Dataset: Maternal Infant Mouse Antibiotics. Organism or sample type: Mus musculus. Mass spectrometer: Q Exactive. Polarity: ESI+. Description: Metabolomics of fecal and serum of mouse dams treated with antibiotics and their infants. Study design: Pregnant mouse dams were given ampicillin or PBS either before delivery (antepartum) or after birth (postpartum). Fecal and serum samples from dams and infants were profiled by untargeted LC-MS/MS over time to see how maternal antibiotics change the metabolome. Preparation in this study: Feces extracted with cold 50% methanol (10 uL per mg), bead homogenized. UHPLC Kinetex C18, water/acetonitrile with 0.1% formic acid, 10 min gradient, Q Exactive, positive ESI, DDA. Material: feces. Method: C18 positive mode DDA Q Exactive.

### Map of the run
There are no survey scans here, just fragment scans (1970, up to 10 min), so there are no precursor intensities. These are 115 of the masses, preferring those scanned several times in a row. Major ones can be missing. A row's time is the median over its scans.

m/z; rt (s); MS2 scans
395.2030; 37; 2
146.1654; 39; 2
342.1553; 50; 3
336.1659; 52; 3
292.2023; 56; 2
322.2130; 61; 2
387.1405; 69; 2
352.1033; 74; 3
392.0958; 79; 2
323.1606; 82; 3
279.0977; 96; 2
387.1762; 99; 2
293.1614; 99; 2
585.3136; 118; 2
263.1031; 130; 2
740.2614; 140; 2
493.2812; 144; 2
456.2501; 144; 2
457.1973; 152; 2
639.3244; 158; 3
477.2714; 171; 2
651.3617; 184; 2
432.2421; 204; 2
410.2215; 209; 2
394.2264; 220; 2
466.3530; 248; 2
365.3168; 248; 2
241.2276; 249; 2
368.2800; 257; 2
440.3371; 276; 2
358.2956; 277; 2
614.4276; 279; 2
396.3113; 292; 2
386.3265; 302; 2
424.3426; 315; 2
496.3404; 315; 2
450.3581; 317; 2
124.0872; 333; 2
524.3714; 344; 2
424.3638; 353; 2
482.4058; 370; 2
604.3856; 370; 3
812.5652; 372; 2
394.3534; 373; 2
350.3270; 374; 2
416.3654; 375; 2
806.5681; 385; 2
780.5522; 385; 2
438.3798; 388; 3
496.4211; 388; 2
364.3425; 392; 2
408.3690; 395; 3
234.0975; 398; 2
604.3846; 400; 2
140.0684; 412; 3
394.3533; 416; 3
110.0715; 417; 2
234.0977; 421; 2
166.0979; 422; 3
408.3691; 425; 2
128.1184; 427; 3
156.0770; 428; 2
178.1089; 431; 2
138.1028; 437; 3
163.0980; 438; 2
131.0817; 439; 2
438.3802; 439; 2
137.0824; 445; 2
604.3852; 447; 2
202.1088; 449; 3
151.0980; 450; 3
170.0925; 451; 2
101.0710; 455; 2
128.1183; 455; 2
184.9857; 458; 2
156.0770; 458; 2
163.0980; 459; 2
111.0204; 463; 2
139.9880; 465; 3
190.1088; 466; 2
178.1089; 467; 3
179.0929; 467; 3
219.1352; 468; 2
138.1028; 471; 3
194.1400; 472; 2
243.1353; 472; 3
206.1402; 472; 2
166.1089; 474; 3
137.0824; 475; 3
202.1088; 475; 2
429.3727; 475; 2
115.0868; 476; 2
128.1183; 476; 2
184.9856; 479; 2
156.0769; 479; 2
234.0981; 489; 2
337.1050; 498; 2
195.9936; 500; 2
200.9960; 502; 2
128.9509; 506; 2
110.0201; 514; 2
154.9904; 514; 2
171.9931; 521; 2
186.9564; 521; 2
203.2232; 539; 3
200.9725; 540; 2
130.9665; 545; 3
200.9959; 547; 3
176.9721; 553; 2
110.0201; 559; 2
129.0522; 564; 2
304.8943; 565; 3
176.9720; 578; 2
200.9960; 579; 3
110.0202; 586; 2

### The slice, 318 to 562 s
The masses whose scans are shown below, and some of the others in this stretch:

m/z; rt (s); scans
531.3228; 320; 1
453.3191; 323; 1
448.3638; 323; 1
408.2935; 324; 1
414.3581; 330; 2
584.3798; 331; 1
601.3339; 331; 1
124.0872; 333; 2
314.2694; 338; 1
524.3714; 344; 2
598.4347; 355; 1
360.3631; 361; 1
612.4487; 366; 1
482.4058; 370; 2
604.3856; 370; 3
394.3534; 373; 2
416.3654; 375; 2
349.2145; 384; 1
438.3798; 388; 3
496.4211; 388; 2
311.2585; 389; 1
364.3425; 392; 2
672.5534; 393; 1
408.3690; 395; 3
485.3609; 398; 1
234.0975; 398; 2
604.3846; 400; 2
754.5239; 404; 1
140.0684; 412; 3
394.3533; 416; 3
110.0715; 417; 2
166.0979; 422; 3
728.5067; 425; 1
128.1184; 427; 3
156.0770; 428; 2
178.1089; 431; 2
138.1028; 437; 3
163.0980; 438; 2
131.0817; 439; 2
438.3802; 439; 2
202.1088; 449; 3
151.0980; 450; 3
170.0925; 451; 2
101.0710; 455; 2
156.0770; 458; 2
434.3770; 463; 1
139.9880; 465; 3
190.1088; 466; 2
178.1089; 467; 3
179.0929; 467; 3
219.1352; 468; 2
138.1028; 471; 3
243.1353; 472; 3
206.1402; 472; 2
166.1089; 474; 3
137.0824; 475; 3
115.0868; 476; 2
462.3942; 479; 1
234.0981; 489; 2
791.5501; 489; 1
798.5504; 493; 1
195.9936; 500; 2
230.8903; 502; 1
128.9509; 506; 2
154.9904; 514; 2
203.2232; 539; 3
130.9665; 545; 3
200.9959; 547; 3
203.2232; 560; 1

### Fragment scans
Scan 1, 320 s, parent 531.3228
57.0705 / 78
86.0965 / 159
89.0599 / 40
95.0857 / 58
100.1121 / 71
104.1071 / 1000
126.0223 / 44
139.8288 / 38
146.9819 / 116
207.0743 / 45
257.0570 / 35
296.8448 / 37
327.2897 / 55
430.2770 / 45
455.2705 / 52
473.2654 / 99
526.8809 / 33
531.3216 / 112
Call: Small ions: 104.1071 C5H14NO+, 100.1121 C6H14N+, 95.0857 C7H11+, 86.0965 C5H12N+. Often a marker: 104.1071 (choline), 86.0965 (leucine or isoleucine immonium); isomers are possible.

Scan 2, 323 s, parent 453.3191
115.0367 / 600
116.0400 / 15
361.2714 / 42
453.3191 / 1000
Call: Ion C24H46NaO6+, likely [M+Na]+ of C24H46O6; structure open. Confidence 0.95.
Peak assignments:
453.3191 C24H46NaO6+ precursor
361.2714 C21H38NaO3+ loss of C3H8O3
115.0367 C3H8NaO3+

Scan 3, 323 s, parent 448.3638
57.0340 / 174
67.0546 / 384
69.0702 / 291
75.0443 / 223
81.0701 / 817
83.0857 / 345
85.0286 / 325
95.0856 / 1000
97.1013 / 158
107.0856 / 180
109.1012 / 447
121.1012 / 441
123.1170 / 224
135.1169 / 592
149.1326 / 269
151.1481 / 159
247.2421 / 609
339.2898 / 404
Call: Elutes with scan 2, and together they fit one molecule, C24H46O6, as [M+Na]+ there and [M+NH4]+ here. Tentatively Diglyceryl monooleate, CCCCCCCCC=CCCCCCCCC(=O)OCC(O)COCC(O)CO or a related isomer (C24H46O6, [M+NH4]+). Confidence 0.51.
Candidates for C24H46O6 [M+NH4]+, with the chance of each:
Diglyceryl monooleate, CCCCCCCCC=CCCCCCCCC(=O)OCC(O)COCC(O)CO 28%
[2-(2,3-dihydroxypropoxy)-3-hydroxypropyl] octadec-9-enoate, CCCCCCCCC=CCCCCCCCC(=O)OCC(CO)OCC(O)CO 9%
CCCCCCCCC=CCCCCCCCC(=O)OC(CO)COCC(O)CO 6%
none of these 57%
Peak assignments:
339.2898 C21H39O3+
151.1481 C11H19+
149.1326 C11H17+
135.1169 C10H15+
123.1170 C9H15+
121.1012 C9H13+
109.1012 C8H13+
107.0856 C8H11+
97.1013 C7H13+
95.0856 C7H11+
85.0286 C4H5O2+
83.0857 C6H11+
81.0701 C6H9+
75.0443 C3H7O2+
69.0702 C5H9+
67.0546 C5H7+
57.0340 C3H5O+

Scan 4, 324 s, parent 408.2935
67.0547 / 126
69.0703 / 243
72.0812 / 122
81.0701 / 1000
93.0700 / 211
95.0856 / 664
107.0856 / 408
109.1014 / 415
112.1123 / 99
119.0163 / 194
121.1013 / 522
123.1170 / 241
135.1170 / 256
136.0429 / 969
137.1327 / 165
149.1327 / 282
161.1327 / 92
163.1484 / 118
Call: Ion C24H42NO2S+, likely [M+H]+ of C24H41NO2S; structure open. Confidence 0.97. Likely class: Prenol lipids.
Candidates for C24H41NO2S [M+H]+, with the chance of each:
COC(=O)C(N)CSCC=C(C)CCC=C(C)CCC=C(C)CCC=C(C)C 37%
COC(=O)C(CS)NCC=C(C)CCC=C(C)CCC=C(C)CCC=C(C)C 4%
COC(=O)C(N)CSC(C=C(C)CCC=C(C)C)CC=C(C)CCC=C(C)C 3%
none of these 56%
Peak assignments:
163.1484 C12H19+
161.1327 C12H17+
149.1327 C11H17+
137.1327 C10H17+
136.0429 C4H10NO2S+
135.1170 C10H15+
123.1170 C9H15+
121.1013 C9H13+
119.0163 C4H7O2S+
112.1123 C7H14N+
109.1014 C8H13+
107.0856 C8H11+
95.0856 C7H11+
93.0700 C7H9+
81.0701 C6H9+
72.0812 C4H10N+
69.0703 C5H9+
67.0547 C5H7+

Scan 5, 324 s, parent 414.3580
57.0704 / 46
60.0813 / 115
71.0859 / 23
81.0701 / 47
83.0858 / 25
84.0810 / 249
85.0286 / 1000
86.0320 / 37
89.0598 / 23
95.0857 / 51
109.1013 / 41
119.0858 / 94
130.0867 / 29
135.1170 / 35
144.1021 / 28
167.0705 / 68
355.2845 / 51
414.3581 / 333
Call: Lipid: CAR 17:0 (C24H47NO4, [M+H]+).
Peak assignments:
414.3581 C24H48NO4+ precursor
355.2845 C21H39O4+ loss of C3H9N
167.0705 C9H11O3+
119.0858 C9H11+
109.1013 C8H13+
95.0857 C7H11+
85.0286 C4H5O2+
84.0810 C5H10N+
81.0701 C6H9+
60.0813 C3H10N+
57.0704 C4H9+

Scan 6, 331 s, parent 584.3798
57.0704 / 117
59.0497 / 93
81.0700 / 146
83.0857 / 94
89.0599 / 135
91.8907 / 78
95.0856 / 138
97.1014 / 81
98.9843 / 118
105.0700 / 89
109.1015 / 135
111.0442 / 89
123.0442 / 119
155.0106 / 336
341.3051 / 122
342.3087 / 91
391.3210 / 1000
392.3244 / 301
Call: Small ions: 123.0442 C7H7O2+, 111.0442 C6H7O2+, 109.1015 C8H13+, 105.0700 C8H9+, 97.1014 C7H13+, 95.0856 C7H11+, 89.0599 C4H9O2+, 83.0857 C6H11+, 81.0700 C6H9+, 59.0497 C3H7O+, 57.0704 C4H9+.

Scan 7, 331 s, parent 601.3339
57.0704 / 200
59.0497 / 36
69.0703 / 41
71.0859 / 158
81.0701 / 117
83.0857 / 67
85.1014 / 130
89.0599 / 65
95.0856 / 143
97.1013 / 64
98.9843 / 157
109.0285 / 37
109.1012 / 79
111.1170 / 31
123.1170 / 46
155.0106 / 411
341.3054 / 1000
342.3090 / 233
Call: Probably LPI 18:0, C27H53O12P, as [M+H]+. Confidence 0.73.
Peak assignments:
341.3054 C21H41O3+
155.0106 C3H8O5P+
123.1170 C9H15+
109.1012 C8H13+
98.9843 H4O4P+
97.1013 C7H13+
95.0856 C7H11+
89.0599 C4H9O2+
85.1014 C6H13+
83.0857 C6H11+
81.0701 C6H9+
71.0859 C5H11+
69.0703 C5H9+
57.0704 C4H9+

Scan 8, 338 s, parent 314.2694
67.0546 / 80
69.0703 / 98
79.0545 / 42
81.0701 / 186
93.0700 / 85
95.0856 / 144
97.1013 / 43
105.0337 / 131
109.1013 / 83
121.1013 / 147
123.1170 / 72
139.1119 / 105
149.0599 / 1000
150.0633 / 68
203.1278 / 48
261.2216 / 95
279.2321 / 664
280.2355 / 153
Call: Ion C18H36NO3+, likely [M+NH4]+ of C18H32O3; structure open. Confidence 0.94.
Peak assignments:
279.2321 C18H31O2+ loss of H2O + NH3
261.2216 C18H29O+ loss of 2 H2O + NH3
139.1119 C9H15O+
123.1170 C9H15+
121.1013 C9H13+
109.1013 C8H13+
105.0337 C7H5O+
97.1013 C7H13+
95.0856 C7H11+
93.0700 C7H9+
81.0701 C6H9+
79.0545 C6H7+
69.0703 C5H9+
67.0546 C5H7+

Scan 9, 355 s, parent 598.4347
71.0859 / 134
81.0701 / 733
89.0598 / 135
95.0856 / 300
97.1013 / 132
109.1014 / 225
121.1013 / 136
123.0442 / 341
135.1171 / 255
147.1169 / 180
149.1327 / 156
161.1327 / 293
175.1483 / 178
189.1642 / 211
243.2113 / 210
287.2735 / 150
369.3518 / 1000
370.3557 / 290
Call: Small ions: 161.1327 C12H17+, 149.1327 C11H17+, 147.1169 C11H15+, 135.1171 C10H15+, 123.0442 C7H7O2+, 121.1013 C9H13+, 109.1014 C8H13+, 97.1013 C7H13+, 95.0856 C7H11+, 89.0598 C4H9O2+, 81.0701 C6H9+, 71.0859 C5H11+.

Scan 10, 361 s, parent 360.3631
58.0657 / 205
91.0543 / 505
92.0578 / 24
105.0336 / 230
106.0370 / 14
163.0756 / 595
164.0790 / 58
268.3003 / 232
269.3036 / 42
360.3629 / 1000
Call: Cetalkonium, CCCCCCCCCCCCCCCC[N+](C)(C)Cc1ccccc1 or a close isomer (C25H46N, [M]+). Confidence 0.99.
Peak assignments:
360.3629 C25H46N+ precursor
268.3003 C18H38N+ loss of C7H8
91.0543 C7H7+
58.0657 C3H8N+

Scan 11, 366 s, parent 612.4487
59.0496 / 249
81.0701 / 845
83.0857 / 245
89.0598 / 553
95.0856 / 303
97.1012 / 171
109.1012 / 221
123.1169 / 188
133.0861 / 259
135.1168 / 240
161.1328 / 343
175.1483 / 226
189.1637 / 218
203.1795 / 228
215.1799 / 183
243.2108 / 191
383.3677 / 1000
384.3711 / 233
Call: Candidate ion formulas, none certain: C34H62NO8+, score 0.46. Small ions: 161.1328 C12H17+, 135.1168 C10H15+, 133.0861 C6H13O3+, 123.1169 C9H15+, 109.1012 C8H13+, 97.1012 C7H13+, 95.0856 C7H11+, 89.0598 C4H9O2+, 83.0857 C6H11+, 81.0701 C6H9+, 59.0496 C3H7O+. Often a marker: 133.0861 (polyethylene glycol unit), 89.0598 (polyethylene glycol unit); isomers are possible.

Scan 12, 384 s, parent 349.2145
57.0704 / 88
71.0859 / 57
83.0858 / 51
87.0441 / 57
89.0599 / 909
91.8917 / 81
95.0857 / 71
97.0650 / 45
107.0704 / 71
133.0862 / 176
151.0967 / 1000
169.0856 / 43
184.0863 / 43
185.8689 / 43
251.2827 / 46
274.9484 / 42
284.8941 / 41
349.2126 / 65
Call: Best ion formula, uncertain: C19H34KO3+. Another ion of the same compound would help confirm this. Confidence 0.66.
Peak assignments:
349.2126 C19H34KO3+ precursor
169.0856 C9H13O3+
107.0704 C4H11O3+
97.0650 C6H9O+
95.0857 C7H11+
87.0441 C4H7O2+
83.0858 C6H11+
71.0859 C5H11+
57.0704 C4H9+

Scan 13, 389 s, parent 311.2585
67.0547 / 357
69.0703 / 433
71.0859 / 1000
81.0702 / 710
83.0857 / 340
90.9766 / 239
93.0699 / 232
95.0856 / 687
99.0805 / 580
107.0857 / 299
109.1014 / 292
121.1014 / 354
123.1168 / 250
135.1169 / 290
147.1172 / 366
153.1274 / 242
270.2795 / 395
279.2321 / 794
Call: Tentatively the lipid FA 18:2;O methyl ester (C19H34O3, [M+H]+). Confidence 0.63.
Peak assignments:
279.2321 C18H31O2+ loss of CH4O
153.1274 C10H17O+
147.1172 C11H15+
135.1169 C10H15+
123.1168 C9H15+
121.1014 C9H13+
109.1014 C8H13+
107.0857 C8H11+
99.0805 C6H11O+
95.0856 C7H11+
93.0699 C7H9+
83.0857 C6H11+
81.0702 C6H9+
71.0859 C5H11+
69.0703 C5H9+
67.0547 C5H7+

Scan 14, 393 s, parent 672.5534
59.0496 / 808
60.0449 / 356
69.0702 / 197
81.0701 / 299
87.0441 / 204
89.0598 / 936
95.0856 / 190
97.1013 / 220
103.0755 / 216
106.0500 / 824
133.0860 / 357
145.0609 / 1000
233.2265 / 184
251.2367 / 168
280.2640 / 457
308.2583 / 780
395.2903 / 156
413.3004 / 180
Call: Tentatively CC(C)CCCCCCCCCCCC(=O)OC(CCCCCCCCCCCC(C)C)CC(=O)NCC(=O)NC(CO)C(=O)O or a related isomer (C37H70N2O7, [M+NH4]+). Confidence 0.52.
Candidates for C37H70N2O7 [M+NH4]+, with the chance of each:
CC(C)CCCCCCCCCCCC(=O)OC(CCCCCCCCCCCC(C)C)CC(=O)NCC(=O)NC(CO)C(=O)O 15%
none of these 85%
Peak assignments:
413.3004 C22H41N2O5+
308.2583 C19H34NO2+
280.2640 C18H34NO+
251.2367 C17H31O+
233.2265 C17H29+
145.0609 C5H9N2O3+
106.0500 C3H8NO3+
103.0755 C5H11O2+
97.1013 C7H13+
95.0856 C7H11+
87.0441 C4H7O2+
81.0701 C6H9+
69.0702 C5H9+
60.0449 C2H6NO+
59.0496 C3H7O+

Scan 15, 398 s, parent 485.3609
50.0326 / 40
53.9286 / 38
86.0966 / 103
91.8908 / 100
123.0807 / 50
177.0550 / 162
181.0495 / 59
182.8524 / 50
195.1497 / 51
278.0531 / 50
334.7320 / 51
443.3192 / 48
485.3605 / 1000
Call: Small ions: 123.0807 C8H11O+, 86.0966 C5H12N+. Often a marker: 86.0966 (leucine or isoleucine immonium); isomers are possible.

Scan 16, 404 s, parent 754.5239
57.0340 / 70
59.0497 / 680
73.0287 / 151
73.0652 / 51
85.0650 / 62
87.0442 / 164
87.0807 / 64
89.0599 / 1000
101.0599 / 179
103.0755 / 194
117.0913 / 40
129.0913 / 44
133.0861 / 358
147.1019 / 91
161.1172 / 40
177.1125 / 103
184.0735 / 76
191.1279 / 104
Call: Candidate ion formulas, none certain: C38H77NO11P+, score 0.56. Under C38H77NO11P+: peaks explained: 191.1279 C9H19O4+, 184.0735 C5H15NO4P+, 147.1019 C7H15O3+, 129.0913 C7H13O2+, 103.0755 C5H11O2+, 101.0599 C5H9O2+, 87.0807 C5H11O+, 87.0442 C4H7O2+, 85.0650 C5H9O+, 73.0652 C4H9O+, 73.0287 C3H5O2+, 59.0497 C3H7O+, 57.0340 C3H5O+.

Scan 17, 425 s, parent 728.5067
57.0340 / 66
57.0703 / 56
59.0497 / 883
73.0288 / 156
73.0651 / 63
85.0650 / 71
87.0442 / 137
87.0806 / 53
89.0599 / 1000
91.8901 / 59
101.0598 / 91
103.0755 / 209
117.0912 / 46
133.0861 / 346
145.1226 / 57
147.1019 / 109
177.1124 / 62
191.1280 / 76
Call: Small ions: 147.1019 C7H15O3+, 145.1226 C8H17O2+, 133.0861 C6H13O3+, 103.0755 C5H11O2+, 101.0598 C5H9O2+, 89.0599 C4H9O2+, 87.0806 C5H11O+, 87.0442 C4H7O2+, 85.0650 C5H9O+, 73.0651 C4H9O+, 73.0288 C3H5O2+, 59.0497 C3H7O+, 57.0703 C4H9+, 57.0340 C3H5O+. Often a marker: 133.0861 (polyethylene glycol unit), 89.0599 (polyethylene glycol unit); isomers are possible.

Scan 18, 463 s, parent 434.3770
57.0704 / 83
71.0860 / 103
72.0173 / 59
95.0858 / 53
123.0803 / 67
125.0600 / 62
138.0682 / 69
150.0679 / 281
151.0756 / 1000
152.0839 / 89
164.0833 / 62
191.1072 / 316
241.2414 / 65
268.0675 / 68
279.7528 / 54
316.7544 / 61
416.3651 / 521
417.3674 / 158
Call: Small ions: 151.0756 C9H11O2+, 125.0600 C7H9O2+, 123.0803 C8H11O+, 95.0858 C7H11+, 71.0860 C5H11+.

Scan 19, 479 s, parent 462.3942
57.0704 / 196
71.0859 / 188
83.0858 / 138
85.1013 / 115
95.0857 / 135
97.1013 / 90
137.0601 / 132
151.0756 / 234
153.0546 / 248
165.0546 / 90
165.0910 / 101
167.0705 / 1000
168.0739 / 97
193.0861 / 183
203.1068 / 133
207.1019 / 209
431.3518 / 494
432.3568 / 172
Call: Best ion formula, uncertain: C29H52NO3+. A better scan would help confirm this. Confidence 0.73.
Peak assignments:
431.3518 C28H47O3+ loss of CH5N
207.1019 C12H15O3+
203.1068 C13H15O2+
193.0861 C11H13O3+
167.0705 C9H11O3+
165.0910 C10H13O2+
165.0546 C9H9O3+
153.0546 C8H9O3+
151.0756 C9H11O2+
137.0601 C8H9O2+
97.1013 C7H13+
95.0857 C7H11+
85.1013 C6H13+
83.0858 C6H11+
71.0859 C5H11+
57.0704 C4H9+

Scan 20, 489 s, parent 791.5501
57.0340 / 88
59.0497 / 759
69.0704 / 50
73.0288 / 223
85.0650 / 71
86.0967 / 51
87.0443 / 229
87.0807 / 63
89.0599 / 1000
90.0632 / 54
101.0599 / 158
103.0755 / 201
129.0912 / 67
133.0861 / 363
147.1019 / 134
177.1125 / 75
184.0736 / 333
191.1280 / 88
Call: Small ions: 147.1019 C7H15O3+, 133.0861 C6H13O3+, 129.0912 C7H13O2+, 103.0755 C5H11O2+, 101.0599 C5H9O2+, 89.0599 C4H9O2+, 87.0807 C5H11O+, 87.0443 C4H7O2+, 86.0967 C5H12N+, 85.0650 C5H9O+, 73.0288 C3H5O2+, 69.0704 C5H9+, 59.0497 C3H7O+, 57.0340 C3H5O+. Often a marker: 133.0861 (polyethylene glycol unit), 89.0599 (polyethylene glycol unit); isomers are possible.

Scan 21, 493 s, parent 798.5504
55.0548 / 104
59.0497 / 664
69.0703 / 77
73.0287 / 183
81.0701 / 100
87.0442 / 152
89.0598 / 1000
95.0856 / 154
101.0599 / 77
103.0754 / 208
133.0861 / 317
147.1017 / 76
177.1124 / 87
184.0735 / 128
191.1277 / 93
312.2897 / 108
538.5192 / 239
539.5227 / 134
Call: Small ions: 147.1017 C7H15O3+, 133.0861 C6H13O3+, 103.0754 C5H11O2+, 101.0599 C5H9O2+, 95.0856 C7H11+, 89.0598 C4H9O2+, 87.0442 C4H7O2+, 81.0701 C6H9+, 73.0287 C3H5O2+, 69.0703 C5H9+, 59.0497 C3H7O+, 55.0548 C4H7+. Often a marker: 133.0861 (polyethylene glycol unit), 89.0598 (polyethylene glycol unit); isomers are possible.

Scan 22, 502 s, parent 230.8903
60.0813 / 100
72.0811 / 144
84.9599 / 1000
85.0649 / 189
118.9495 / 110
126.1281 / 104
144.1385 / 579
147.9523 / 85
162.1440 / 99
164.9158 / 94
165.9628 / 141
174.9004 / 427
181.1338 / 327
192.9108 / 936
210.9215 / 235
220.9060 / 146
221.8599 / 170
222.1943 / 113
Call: Reads as inorganic or metal-containing ion. A better scan would help confirm this. Confidence 0.78.

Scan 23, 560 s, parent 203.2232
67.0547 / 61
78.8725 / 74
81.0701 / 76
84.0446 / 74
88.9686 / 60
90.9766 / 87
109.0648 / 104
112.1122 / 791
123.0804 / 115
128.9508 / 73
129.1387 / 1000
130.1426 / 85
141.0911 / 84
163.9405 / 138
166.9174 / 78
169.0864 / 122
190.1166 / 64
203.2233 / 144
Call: Likely Spermine, NCCCNCCCCNCCCN or a close isomer (C10H26N4, [M+H]+).

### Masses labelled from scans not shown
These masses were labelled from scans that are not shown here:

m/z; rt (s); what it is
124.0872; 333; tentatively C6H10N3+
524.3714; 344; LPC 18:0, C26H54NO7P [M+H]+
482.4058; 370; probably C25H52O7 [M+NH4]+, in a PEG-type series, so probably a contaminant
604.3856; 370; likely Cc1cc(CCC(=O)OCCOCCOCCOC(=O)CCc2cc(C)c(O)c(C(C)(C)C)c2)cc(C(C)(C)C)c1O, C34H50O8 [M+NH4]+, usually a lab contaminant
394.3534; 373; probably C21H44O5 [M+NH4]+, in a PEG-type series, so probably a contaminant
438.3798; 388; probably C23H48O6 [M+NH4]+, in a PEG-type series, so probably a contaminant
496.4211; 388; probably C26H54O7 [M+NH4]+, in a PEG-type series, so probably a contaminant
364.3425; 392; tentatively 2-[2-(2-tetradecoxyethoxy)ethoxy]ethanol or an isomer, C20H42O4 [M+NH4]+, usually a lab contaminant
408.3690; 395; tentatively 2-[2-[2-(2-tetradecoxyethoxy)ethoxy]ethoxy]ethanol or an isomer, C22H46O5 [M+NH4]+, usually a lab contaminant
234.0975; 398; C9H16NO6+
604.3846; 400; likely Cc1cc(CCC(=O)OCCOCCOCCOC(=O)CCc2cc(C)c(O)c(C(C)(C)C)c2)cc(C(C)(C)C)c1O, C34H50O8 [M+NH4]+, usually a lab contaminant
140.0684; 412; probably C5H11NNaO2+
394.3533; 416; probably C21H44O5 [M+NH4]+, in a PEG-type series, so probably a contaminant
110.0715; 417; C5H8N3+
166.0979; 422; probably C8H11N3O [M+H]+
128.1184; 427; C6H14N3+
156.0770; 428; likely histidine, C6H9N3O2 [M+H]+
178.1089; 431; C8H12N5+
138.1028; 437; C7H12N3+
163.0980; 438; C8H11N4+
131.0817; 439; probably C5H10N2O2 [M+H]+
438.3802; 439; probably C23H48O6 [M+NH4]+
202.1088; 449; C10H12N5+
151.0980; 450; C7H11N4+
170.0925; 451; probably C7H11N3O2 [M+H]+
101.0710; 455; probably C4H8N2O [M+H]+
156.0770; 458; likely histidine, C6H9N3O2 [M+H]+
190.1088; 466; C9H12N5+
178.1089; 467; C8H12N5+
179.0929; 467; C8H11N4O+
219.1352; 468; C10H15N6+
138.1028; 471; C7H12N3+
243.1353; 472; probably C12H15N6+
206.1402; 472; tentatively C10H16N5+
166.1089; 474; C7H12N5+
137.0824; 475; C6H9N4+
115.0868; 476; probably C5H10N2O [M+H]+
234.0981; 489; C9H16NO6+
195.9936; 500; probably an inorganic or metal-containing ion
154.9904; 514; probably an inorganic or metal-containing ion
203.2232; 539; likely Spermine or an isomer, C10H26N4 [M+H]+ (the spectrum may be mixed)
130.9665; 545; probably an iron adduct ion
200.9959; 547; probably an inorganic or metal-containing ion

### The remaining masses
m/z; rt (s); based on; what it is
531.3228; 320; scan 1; unassigned
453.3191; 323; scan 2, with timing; probably [M+Na]+ of the molecule that gives 448.3638 (tentatively Diglyceryl monooleate or an isomer)
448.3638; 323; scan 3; tentatively Diglyceryl monooleate or an isomer, C24H46O6 [M+NH4]+
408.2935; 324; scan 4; probably C24H41NO2S [M+H]+
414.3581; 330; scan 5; CAR 17:0, C24H47NO4 [M+H]+
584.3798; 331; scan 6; unassigned
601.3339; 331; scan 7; likely LPI 18:0, C27H53O12P [M+H]+
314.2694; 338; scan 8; probably C18H32O3 [M+NH4]+
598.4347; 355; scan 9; unassigned
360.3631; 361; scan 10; Cetalkonium or an isomer, C25H46N [M]+, usually a lab contaminant
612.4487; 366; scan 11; unassigned
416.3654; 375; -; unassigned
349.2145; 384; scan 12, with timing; probably [M+K]+ of the molecule that gives 311.2585 (tentatively FA 18:2;O methyl ester)
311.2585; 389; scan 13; tentatively FA 18:2;O methyl ester, C19H34O3 [M+H]+
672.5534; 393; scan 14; tentatively CC(C)CCCCCCCCCCCC(=O)OC(CCCCCCCCCCCC(C)C)CC(=O)NCC(=O)NC(CO)C(=O)O or an isomer, C37H70N2O7 [M+NH4]+
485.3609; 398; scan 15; unassigned
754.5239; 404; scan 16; unassigned
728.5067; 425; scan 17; unassigned
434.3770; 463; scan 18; unassigned
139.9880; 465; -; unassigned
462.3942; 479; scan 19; tentatively C29H52NO3+
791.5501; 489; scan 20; unassigned
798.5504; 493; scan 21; unassigned
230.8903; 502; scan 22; probably an inorganic or metal-containing ion
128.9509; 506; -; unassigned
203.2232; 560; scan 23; likely Spermine or an isomer, C10H26N4 [M+H]+

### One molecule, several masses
- At 323 s, 2 masses probably come from one molecule, tentatively Diglyceryl monooleate or an isomer (C24H46O6): 448.3638 [M+NH4]+ and 453.3191 [M+Na]+.
- At 389 s, 2 masses probably come from one molecule, tentatively FA 18:2;O methyl ester (C19H34O3): 311.2585 [M+H]+ and 349.2145 [M+K]+.